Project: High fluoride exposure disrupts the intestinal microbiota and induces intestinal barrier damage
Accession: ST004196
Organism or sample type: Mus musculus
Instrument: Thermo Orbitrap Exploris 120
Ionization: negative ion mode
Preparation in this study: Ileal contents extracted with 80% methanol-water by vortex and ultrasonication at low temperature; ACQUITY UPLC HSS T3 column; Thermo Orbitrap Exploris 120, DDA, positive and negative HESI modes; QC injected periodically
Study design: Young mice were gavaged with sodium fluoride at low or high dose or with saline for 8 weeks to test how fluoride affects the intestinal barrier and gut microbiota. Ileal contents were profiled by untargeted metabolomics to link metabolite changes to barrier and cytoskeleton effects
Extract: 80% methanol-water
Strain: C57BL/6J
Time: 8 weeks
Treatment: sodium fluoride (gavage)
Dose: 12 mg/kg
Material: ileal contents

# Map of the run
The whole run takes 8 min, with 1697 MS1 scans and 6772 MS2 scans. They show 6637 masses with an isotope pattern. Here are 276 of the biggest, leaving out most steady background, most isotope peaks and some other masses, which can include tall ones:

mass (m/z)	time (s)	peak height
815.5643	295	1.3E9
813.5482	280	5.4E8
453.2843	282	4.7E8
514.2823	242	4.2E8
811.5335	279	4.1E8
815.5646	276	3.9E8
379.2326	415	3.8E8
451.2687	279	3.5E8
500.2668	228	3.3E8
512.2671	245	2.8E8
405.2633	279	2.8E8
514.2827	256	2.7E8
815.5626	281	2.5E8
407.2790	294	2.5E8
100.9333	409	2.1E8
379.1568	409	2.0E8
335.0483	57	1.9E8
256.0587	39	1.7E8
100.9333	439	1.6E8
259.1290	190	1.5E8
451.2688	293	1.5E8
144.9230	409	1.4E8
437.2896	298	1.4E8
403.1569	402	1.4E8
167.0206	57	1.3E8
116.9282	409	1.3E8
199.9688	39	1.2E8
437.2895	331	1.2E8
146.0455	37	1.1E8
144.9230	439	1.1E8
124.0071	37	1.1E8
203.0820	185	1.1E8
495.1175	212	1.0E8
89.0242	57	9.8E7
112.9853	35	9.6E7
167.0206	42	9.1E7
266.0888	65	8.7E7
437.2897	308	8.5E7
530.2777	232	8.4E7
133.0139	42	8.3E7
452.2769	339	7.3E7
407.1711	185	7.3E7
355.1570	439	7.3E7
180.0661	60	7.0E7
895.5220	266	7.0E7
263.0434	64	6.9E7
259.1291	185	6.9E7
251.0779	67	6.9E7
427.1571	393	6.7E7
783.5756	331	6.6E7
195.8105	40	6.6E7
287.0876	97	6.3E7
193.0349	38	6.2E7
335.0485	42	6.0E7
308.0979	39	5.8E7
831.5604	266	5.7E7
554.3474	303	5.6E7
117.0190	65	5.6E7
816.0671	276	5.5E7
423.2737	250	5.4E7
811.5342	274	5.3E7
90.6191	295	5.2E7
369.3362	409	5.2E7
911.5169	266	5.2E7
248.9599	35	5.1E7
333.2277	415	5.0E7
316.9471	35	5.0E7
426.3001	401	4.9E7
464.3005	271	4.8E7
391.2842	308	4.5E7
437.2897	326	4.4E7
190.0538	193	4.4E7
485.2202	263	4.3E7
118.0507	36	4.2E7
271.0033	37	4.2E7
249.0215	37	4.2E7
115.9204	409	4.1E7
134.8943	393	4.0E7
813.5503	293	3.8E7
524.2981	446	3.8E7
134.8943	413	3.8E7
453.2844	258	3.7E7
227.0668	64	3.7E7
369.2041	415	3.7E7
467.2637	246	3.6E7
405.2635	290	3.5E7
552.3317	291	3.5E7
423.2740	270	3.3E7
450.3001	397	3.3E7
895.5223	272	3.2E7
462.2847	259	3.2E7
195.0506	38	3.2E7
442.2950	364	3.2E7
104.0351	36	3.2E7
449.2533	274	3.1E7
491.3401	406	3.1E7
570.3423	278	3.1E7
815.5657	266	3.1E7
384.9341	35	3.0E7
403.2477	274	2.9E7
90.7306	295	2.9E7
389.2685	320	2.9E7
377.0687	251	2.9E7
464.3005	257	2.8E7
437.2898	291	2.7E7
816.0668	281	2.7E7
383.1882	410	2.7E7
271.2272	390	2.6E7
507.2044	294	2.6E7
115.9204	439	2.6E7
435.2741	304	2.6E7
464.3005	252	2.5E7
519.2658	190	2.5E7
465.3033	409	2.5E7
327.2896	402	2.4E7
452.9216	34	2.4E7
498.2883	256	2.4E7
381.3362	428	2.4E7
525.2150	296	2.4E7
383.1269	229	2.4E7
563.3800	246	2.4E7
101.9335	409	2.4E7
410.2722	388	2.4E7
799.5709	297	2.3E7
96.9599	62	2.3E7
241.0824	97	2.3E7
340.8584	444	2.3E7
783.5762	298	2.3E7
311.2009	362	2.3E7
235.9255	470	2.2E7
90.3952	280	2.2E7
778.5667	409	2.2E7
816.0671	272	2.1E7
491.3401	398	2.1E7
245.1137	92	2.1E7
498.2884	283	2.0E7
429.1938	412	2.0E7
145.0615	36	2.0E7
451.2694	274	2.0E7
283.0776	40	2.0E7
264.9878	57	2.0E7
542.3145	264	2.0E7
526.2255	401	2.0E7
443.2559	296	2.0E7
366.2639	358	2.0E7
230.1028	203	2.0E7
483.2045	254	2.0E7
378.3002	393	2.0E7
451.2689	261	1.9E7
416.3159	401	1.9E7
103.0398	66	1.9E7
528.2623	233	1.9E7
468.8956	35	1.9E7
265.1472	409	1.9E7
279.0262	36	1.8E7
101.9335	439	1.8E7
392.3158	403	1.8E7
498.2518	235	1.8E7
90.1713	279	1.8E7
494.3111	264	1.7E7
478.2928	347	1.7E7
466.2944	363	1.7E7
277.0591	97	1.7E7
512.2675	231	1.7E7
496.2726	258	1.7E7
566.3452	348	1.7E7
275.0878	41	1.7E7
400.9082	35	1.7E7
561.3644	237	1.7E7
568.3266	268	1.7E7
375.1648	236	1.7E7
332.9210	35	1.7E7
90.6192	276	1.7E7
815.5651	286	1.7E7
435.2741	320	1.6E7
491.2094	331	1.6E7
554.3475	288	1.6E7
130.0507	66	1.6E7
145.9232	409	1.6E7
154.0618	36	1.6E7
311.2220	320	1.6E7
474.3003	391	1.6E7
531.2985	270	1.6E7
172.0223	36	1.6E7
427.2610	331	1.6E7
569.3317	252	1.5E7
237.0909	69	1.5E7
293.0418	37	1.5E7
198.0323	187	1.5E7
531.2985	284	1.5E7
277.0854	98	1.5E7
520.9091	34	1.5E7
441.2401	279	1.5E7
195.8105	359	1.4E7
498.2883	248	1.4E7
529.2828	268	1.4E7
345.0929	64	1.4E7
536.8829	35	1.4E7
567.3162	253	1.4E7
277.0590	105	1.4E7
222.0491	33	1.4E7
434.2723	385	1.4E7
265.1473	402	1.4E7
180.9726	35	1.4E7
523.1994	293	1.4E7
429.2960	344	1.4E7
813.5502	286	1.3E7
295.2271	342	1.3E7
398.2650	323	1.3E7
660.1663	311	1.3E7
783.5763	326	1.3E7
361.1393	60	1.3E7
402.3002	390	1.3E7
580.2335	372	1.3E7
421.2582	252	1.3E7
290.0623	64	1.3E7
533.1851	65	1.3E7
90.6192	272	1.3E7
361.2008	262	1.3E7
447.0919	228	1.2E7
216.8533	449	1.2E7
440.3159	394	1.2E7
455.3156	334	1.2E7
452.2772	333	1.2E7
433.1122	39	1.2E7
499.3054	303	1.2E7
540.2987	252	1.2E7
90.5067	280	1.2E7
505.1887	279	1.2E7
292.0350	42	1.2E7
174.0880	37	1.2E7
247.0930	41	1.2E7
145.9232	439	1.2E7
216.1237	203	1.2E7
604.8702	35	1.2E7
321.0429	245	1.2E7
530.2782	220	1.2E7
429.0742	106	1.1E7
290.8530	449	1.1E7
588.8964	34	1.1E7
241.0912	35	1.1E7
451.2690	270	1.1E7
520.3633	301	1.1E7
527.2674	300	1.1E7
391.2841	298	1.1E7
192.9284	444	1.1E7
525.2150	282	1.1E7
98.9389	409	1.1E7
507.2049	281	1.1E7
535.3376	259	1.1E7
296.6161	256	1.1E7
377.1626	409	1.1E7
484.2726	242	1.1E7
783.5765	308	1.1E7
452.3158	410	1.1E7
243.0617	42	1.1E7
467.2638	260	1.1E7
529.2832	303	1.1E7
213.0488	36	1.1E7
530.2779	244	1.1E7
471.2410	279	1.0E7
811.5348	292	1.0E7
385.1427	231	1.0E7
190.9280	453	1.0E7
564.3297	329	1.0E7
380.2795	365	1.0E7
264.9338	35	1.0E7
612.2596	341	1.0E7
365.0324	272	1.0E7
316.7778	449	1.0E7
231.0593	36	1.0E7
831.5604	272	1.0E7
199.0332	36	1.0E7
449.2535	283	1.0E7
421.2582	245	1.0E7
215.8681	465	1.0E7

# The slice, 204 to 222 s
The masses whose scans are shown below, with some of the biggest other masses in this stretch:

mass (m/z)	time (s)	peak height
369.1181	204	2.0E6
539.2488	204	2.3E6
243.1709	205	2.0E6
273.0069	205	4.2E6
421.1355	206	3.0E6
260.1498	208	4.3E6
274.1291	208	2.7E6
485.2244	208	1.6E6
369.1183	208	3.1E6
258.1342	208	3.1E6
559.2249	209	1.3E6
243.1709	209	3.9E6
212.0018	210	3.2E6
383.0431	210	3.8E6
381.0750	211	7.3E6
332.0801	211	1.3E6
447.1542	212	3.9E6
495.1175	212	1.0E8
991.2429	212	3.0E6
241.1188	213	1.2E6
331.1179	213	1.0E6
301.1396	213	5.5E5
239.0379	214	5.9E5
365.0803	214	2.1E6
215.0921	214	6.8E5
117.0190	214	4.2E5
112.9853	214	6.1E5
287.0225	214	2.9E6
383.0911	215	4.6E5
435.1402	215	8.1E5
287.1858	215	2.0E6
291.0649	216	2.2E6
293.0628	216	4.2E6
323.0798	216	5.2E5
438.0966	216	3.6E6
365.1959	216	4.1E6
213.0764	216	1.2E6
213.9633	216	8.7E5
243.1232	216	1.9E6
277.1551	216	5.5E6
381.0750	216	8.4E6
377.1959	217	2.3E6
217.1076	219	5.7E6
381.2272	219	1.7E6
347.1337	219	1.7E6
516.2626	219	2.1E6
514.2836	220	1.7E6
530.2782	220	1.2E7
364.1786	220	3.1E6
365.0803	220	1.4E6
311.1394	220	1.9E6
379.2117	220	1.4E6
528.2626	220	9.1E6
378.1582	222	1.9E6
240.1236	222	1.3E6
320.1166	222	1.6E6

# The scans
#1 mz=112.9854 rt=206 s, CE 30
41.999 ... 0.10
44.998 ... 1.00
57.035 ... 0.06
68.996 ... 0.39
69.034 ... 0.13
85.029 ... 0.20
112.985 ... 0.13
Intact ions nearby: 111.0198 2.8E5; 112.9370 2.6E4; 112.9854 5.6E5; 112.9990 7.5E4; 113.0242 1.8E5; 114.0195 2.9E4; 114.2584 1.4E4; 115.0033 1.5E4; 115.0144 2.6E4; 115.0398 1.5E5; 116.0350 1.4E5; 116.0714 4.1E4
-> Likely formula C2HF3O2 ([M-H]-, ion C2F3O2-). Much of the strong signal is not assigned to this ion.

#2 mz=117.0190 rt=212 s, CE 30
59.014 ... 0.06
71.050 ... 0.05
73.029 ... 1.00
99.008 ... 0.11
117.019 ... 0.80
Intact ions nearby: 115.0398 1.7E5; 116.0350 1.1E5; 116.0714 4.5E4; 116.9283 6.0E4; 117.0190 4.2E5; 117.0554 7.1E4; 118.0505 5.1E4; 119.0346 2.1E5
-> Ion formula C4H5O4-; adduct and structure open.
Fragment ions:
117.019 C4H5O4- (precursor)
99.008 C4H3O3- (H2O lost)
73.029 C3H5O2- (CO2 lost)
59.014 C2H3O2- (C2H2O2 lost)

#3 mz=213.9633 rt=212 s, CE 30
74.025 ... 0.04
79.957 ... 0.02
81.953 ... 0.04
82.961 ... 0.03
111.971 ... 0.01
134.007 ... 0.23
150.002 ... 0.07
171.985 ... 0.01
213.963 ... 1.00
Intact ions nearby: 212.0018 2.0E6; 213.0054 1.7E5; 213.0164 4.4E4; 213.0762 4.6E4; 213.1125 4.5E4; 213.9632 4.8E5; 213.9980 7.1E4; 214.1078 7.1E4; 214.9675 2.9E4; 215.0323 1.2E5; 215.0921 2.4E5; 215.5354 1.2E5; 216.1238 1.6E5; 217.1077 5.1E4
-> Likely formula C7H5NO3S2 ([M-H]-, ion C7H4NO3S2-).
Ranked candidates for C7H5NO3S2 [M-H]-:
2-Benzothiazolesulfonic acid, O=S(=O)(O)c1nc2ccccc2s1 (0.08)
4-isothiocyanatobenzenesulfonic acid, O=S(=O)(O)c1ccc(N=C=S)cc1 (0.05)
none of these (0.87)
Fragment ions:
213.963 C7H4NO3S2- (precursor)
150.002 C7H4NOS- (O2S lost)
134.007 C7H4NS- (SO3 lost)

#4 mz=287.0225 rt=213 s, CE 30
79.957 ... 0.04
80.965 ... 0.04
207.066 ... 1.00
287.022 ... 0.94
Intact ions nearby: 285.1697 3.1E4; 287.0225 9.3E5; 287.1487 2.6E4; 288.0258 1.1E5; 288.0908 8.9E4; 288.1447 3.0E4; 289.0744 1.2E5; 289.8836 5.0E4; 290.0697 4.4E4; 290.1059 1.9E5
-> Likely formula C11H12O7S ([M-H]-, ion C11H11O7S-).
Ranked candidates for C11H12O7S [M-H]-:
O=C1CCC(Cc2ccc(OS(=O)(=O)O)c(O)c2)O1 (0.22)
O=C1CCC(Cc2ccc(O)c(OS(=O)(=O)O)c2)O1 (0.12)
none of these (0.66)
Fragment ions:
287.022 C11H11O7S- (precursor)
207.066 C11H11O4- (SO3 lost)

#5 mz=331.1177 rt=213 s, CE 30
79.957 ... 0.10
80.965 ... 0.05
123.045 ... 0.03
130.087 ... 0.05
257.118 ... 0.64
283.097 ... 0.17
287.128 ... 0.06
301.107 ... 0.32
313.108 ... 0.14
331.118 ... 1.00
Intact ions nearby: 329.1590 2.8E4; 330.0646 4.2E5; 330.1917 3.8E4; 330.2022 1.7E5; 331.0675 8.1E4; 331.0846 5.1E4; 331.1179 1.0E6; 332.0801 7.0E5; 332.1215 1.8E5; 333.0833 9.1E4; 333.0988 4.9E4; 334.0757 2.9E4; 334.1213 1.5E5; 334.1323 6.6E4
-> Likely formula C18H20O6 ([M-H]-, ion C18H19O6-).
Fragment ions:
331.118 C18H19O6- (precursor)
313.108 C18H17O5- (H2O lost)
301.107 C17H17O5- (CH2O lost)
287.128 C17H19O4- (CO2 lost)
283.097 C17H15O4- (CH4O2 lost)
257.118 C16H17O3- (C2H2O3 lost)
123.045 C7H7O2-

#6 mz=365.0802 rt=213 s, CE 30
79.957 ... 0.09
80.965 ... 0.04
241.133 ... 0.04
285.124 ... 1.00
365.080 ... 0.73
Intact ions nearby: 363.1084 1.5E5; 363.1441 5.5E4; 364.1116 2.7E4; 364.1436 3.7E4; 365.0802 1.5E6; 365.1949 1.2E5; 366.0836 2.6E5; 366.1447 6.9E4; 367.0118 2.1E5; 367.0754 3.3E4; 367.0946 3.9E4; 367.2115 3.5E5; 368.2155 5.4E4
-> Likely formula C16H18N2O6S ([M-H]-, ion C16H17N2O6S-).
Fragment ions:
365.080 C16H17N2O6S- (precursor)
285.124 C16H17N2O3- (SO3 lost)
80.965 HO3S-

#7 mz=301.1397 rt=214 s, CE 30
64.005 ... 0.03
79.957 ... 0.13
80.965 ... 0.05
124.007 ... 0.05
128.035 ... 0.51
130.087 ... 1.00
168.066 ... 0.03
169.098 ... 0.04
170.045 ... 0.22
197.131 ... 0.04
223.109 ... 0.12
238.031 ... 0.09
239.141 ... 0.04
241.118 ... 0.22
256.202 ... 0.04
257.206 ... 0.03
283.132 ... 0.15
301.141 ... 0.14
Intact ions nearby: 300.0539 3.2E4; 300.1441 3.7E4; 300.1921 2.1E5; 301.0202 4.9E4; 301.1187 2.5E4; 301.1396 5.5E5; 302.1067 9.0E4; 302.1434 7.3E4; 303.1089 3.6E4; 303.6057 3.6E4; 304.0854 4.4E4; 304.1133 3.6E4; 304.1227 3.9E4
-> Ion formula C13H21N2O6-; adduct and structure open.
Fragment ions:
301.141 C13H21N2O6- (precursor)
241.118 C11H17N2O4- (C2H4O2 lost)
223.109 C11H15N2O3- (C2H6O3 lost)
170.045 C7H8NO4- (C6H13NO2 lost)
169.098 C8H13N2O2- (C5H8O4 lost)
130.087 C6H12NO2- (C7H9NO4 lost)
128.035 C5H6NO3- (C8H15NO3 lost)

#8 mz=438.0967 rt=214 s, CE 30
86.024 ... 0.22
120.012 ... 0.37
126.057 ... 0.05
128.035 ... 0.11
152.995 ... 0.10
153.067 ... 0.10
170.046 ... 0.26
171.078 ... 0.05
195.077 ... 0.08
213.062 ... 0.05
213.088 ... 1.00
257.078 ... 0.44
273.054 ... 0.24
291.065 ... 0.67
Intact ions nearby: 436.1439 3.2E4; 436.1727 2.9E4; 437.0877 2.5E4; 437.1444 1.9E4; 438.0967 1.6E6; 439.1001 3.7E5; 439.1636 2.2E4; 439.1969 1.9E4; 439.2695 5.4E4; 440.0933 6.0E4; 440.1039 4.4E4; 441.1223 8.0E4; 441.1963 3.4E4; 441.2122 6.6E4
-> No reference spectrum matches. Tentative formulas, best first: C18H20N3O8S- 0.90. Top candidate: [M-H]- of C18H21N3O8S. Assuming C18H20N3O8S-: peaks explained: 291.065 C10H15N2O6S-, 273.054 C10H13N2O5S-, 257.078 C10H13N2O6-, 213.088 C9H13N2O4-, 213.062 C6H13O8-, 195.077 C9H11N2O3-, 171.078 C7H11N2O3-, 170.046 C7H8NO4-, 153.067 C7H9N2O2-, 128.035 C5H6NO3-, 126.057 C6H8NO2-, 120.012 C3H6NO2S-, 86.024 C3H4NO2-.

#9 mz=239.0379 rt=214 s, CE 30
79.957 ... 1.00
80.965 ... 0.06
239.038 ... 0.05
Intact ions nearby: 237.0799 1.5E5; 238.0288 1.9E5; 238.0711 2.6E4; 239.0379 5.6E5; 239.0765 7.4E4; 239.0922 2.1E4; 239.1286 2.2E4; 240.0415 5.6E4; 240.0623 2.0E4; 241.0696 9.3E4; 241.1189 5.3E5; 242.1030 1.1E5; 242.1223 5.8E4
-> Ion formula probably C11H11O4S-.
Fragment ions:
239.038 C11H11O4S- (precursor)
80.965 HO3S- (C11H10O lost)

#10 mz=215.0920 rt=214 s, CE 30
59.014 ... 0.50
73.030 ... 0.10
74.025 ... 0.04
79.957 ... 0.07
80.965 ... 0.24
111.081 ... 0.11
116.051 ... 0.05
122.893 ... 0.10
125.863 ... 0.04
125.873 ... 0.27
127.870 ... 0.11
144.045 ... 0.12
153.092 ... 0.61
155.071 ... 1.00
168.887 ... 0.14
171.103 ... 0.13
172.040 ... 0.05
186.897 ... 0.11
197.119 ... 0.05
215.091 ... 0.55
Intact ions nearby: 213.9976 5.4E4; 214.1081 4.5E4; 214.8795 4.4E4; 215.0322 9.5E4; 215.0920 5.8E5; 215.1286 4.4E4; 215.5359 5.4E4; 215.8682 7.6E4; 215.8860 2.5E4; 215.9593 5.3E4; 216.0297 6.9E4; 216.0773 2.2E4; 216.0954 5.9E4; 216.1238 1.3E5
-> Ion formula C10H15O5-; adduct and structure open.
Fragment ions:
215.091 C10H15O5- (precursor)
171.103 C9H15O3- (CO2 lost)
155.071 C8H11O3- (C2H4O2 lost)
153.092 C9H13O2- (CH2O3 lost)
111.081 C7H11O- (C3H4O4 lost)
73.030 C3H5O2- (C7H10O3 lost)
59.014 C2H3O2- (C8H12O3 lost)

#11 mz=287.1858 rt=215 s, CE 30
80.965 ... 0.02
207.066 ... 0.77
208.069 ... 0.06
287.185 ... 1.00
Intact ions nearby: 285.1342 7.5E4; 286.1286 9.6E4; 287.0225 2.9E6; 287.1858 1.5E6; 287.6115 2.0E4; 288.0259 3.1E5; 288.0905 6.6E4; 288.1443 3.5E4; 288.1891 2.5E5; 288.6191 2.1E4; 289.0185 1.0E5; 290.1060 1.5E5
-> Ion formula C15H27O5-; adduct and structure open. This scan alone may not settle the call. The spectrum may be mixed.

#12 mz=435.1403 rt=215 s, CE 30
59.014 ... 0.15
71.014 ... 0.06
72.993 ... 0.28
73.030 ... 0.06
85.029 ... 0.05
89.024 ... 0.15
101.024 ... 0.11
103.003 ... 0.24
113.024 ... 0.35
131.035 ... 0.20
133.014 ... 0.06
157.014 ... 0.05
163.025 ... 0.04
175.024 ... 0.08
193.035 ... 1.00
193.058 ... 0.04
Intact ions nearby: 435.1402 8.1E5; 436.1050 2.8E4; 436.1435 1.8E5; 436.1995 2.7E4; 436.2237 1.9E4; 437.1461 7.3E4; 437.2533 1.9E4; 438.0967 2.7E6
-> Ion formula probably C20H23N2O9-.
Fragment ions:
193.035 C6H9O7-
175.024 C6H7O6-
163.025 C5H7O6-
157.014 C6H5O5-
133.014 C4H5O5-
131.035 C5H7O4-
113.024 C5H5O3-
103.003 C3H3O4-
101.024 C4H5O3-
89.024 C3H5O3-
85.029 C4H5O2-
73.030 C3H5O2-
72.993 C2HO3-
71.014 C3H3O2-
59.014 C2H3O2-

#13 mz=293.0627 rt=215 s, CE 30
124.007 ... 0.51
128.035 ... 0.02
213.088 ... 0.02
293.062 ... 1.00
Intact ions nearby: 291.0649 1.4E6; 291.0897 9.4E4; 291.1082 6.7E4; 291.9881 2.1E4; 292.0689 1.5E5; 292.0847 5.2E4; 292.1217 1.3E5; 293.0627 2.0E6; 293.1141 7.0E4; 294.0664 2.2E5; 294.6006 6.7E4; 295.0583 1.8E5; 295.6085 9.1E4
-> Likely formula C10H18N2O4S2 ([M-H]-, ion C10H17N2O4S2-). Likely class: Carboxylic acids and derivatives.
Ranked candidates for C10H18N2O4S2 [M-H]-:
CCC(C)C1=NC(C(=O)NCCS(=O)(=O)O)CS1 (0.41)
none of these (0.59)
Fragment ions:
293.062 C10H17N2O4S2- (precursor)
124.007 C2H6NO3S- (C8H11NOS lost)

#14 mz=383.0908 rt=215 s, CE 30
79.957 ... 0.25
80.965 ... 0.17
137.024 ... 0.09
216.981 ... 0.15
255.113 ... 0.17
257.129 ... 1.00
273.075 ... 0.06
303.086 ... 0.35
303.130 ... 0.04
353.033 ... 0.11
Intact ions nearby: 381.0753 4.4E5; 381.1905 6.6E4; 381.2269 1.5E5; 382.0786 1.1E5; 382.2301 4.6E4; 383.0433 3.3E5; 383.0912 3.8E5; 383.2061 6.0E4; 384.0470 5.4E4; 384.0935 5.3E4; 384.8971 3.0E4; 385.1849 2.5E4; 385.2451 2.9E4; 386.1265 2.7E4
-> Ion formula probably C16H19N2O7S-. The spectrum may be mixed.
Fragment ions:
303.086 C16H15O6- (H4N2OS lost)
257.129 C15H17N2O2- (CH2O5S lost)
255.113 C15H15N2O2- (CH4O5S lost)
216.981 C7H5O6S- (C9H14N2O lost)
137.024 C7H5O3-
80.965 HO3S-

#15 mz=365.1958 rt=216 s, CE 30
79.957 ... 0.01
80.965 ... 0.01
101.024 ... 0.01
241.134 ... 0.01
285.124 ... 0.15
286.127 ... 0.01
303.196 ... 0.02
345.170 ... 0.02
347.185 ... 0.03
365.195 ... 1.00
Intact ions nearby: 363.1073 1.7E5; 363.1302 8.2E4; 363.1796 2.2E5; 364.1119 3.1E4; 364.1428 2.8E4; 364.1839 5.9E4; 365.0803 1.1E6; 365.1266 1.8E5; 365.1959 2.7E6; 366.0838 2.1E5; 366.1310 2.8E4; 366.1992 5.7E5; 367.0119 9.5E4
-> Ion formula probably C20H29O6-.

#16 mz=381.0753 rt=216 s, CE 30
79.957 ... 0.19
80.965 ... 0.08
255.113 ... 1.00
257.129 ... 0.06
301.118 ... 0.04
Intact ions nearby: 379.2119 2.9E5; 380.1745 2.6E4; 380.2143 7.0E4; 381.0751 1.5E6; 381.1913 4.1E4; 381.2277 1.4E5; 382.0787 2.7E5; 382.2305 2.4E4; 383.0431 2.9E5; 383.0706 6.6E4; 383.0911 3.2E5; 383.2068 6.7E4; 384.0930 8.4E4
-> C16H17N2O7S- fits the precursor's mass; [M-H]- of C16H18N2O7S. Structure not assigned.
Fragment ions:
257.129 C15H17N2O2- (CO5S lost)
255.113 C15H15N2O2- (CH2O5S lost)
80.965 HO3S-

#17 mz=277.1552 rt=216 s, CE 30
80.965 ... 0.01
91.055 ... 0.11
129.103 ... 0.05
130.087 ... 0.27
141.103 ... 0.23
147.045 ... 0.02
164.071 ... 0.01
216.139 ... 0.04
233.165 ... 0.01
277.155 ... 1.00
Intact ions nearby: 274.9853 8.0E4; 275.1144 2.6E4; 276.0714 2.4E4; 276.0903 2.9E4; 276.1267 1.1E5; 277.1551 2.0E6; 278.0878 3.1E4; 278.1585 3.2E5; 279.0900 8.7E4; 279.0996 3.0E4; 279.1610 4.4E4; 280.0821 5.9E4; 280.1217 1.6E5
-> Tentatively H-Phe-Leu-OH, CC(C)CC(NC(=O)C(N)Cc1ccccc1)C(=O)O or a related isomer (C15H22N2O3, [M-H]-). Likely class: Carboxylic acids and derivatives.
Ranked candidates for C15H22N2O3 [M-H]-:
H-Phe-Leu-OH, CC(C)CC(NC(=O)C(N)Cc1ccccc1)C(=O)O (0.18)
Phenylalanylisoleucine, CCC(C)C(NC(=O)C(N)Cc1ccccc1)C(=O)O (0.12)
none of these (0.70)
Fragment ions:
277.155 C15H21N2O3- (precursor)
233.165 C14H21N2O- (CO2 lost)
216.139 C14H18NO- (CH3NO2 lost)
164.071 C9H10NO2- (C6H11NO lost)
147.045 C9H7O2- (C6H14N2O lost)
141.103 C7H13N2O- (C8H8O2 lost)
130.087 C6H12NO2- (C9H9NO lost)
129.103 C6H13N2O- (C9H8O2 lost)
91.055 C7H7- (C8H14N2O3 lost)

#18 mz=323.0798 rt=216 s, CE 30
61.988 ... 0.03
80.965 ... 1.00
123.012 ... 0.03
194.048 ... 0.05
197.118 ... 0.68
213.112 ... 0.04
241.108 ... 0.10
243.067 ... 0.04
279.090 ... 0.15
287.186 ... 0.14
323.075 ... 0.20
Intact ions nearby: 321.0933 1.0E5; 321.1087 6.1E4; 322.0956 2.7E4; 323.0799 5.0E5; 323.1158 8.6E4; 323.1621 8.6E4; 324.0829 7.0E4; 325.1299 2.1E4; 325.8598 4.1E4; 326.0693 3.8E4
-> Likely formula C12H20O8S ([M-H]-, ion C12H19O8S-).
Fragment ions:
279.090 C11H19O6S- (CO2 lost)
241.108 C12H17O5- (H2O3S lost)
197.118 C11H17O3- (CH2O5S lost)
80.965 HO3S-

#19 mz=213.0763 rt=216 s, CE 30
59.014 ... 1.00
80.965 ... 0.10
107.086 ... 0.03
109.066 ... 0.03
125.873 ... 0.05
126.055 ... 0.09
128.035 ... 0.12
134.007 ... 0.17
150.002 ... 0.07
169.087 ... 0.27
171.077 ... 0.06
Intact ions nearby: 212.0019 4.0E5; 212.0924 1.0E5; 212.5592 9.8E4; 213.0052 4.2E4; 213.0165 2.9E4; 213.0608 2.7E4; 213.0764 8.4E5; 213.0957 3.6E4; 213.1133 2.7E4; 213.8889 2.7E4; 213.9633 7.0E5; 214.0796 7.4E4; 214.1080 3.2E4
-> Likely formula C10H14O5 ([M-H]-, ion C10H13O5-).
Fragment ions:
169.087 C9H13O3- (CO2 lost)
59.014 C2H3O2- (C8H10O3 lost)

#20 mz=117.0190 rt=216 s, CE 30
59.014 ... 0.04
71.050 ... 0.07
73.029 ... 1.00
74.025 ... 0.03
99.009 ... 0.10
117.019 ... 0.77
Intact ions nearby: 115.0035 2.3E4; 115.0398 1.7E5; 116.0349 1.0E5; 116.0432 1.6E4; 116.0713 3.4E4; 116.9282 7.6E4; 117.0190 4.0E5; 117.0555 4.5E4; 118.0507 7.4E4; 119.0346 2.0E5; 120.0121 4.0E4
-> Ion formula C4H5O4-; adduct and structure open.
Fragment ions:
117.019 C4H5O4- (precursor)
99.009 C4H3O3- (H2O lost)
73.029 C3H5O2- (CO2 lost)
59.014 C2H3O2- (C2H2O2 lost)

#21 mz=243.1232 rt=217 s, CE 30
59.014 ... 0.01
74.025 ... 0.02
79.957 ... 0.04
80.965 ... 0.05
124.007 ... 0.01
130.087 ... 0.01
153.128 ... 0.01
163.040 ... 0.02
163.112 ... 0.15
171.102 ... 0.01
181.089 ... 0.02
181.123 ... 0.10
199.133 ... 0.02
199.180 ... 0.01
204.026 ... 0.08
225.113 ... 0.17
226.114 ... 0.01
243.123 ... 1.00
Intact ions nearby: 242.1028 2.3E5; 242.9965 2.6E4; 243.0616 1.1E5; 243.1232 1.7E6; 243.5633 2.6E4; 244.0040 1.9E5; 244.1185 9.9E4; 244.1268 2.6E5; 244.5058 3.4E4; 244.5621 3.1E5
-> Likely formula C12H20O5 ([M-H]-, ion C12H19O5-).
Fragment ions:
243.123 C12H19O5- (precursor)
225.113 C12H17O4- (H2O lost)
199.133 C11H19O3- (CO2 lost)
181.123 C11H17O2- (CH2O3 lost)
163.112 C11H15O- (CH4O4 lost)
163.040 C9H7O3-

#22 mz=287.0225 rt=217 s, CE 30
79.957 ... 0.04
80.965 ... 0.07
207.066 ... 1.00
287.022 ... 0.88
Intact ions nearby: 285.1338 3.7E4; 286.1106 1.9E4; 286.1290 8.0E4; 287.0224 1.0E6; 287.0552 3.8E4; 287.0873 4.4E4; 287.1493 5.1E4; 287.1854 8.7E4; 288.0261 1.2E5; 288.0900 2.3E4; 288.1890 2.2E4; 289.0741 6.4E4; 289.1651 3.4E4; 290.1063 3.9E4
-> Likely formula C11H12O7S ([M-H]-, ion C11H11O7S-).
Ranked candidates for C11H12O7S [M-H]-:
O=C1CCC(Cc2ccc(OS(=O)(=O)O)c(O)c2)O1 (0.22)
O=C1CCC(Cc2ccc(O)c(OS(=O)(=O)O)c2)O1 (0.12)
none of these (0.66)
Fragment ions:
287.022 C11H11O7S- (precursor)
207.066 C11H11O4- (SO3 lost)
80.965 HO3S-

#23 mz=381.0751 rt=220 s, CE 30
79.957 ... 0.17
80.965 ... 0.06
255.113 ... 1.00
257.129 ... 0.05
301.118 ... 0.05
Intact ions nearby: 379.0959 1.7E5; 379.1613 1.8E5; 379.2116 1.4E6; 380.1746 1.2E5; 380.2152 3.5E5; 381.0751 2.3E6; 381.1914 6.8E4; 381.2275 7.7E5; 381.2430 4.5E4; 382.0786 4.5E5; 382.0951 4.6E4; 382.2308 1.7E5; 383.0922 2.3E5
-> Ion C16H17N2O7S-; neutral C16H18N2O7S, RDBE 9; structure open.
Fragment ions:
301.118 C16H17N2O4- (SO3 lost)
257.129 C15H17N2O2- (CO5S lost)
255.113 C15H15N2O2- (CH2O5S lost)
80.965 HO3S-

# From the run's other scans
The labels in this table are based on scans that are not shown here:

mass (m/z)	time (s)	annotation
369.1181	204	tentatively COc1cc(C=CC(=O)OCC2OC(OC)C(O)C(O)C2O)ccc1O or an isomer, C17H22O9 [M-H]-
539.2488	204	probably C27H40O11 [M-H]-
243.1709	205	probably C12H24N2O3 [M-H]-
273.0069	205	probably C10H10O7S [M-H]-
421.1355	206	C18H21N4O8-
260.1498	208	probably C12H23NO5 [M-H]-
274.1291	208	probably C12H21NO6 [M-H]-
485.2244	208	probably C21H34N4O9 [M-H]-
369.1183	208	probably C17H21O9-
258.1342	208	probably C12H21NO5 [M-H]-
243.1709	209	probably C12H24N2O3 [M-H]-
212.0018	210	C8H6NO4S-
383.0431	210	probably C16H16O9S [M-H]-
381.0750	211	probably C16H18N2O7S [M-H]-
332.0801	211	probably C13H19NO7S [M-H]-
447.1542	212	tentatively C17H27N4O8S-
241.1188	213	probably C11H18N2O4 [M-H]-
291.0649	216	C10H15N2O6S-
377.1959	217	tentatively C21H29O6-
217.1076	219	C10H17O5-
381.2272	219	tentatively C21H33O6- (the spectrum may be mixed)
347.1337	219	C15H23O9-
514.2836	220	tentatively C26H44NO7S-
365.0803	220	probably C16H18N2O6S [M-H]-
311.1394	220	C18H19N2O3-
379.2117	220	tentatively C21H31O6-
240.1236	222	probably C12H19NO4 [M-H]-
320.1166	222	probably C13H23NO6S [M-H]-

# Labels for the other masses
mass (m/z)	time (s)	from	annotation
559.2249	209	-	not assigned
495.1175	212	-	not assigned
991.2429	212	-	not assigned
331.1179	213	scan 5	probably C18H20O6 [M-H]-
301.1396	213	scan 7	C13H21N2O6-
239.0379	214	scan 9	tentatively C11H11O4S-
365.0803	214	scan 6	probably C16H18N2O6S [M-H]-
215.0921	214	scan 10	C10H15O5-
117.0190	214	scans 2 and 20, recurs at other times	C4H5O4- (perhaps background, or a peak's tail)
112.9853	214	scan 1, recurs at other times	probably C2HF3O2 [M-H]- (the spectrum may be mixed) (perhaps background, or a peak's tail)
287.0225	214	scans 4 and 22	probably C11H12O7S [M-H]-
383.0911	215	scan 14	tentatively C16H19N2O7S- (the spectrum may be mixed)
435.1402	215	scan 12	tentatively C20H23N2O9-
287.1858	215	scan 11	probably C15H27O5- (the spectrum may be mixed)
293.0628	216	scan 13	probably C10H18N2O4S2 [M-H]-
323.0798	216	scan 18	probably C12H20O8S [M-H]-
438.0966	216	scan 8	not assigned
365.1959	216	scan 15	tentatively C20H29O6-
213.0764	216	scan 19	probably C10H14O5 [M-H]-
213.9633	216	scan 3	probably C7H5NO3S2 [M-H]-
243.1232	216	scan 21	probably C12H20O5 [M-H]-
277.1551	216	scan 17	tentatively H-Phe-Leu-OH or an isomer, C15H22N2O3 [M-H]-
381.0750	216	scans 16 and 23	probably C16H18N2O7S [M-H]-
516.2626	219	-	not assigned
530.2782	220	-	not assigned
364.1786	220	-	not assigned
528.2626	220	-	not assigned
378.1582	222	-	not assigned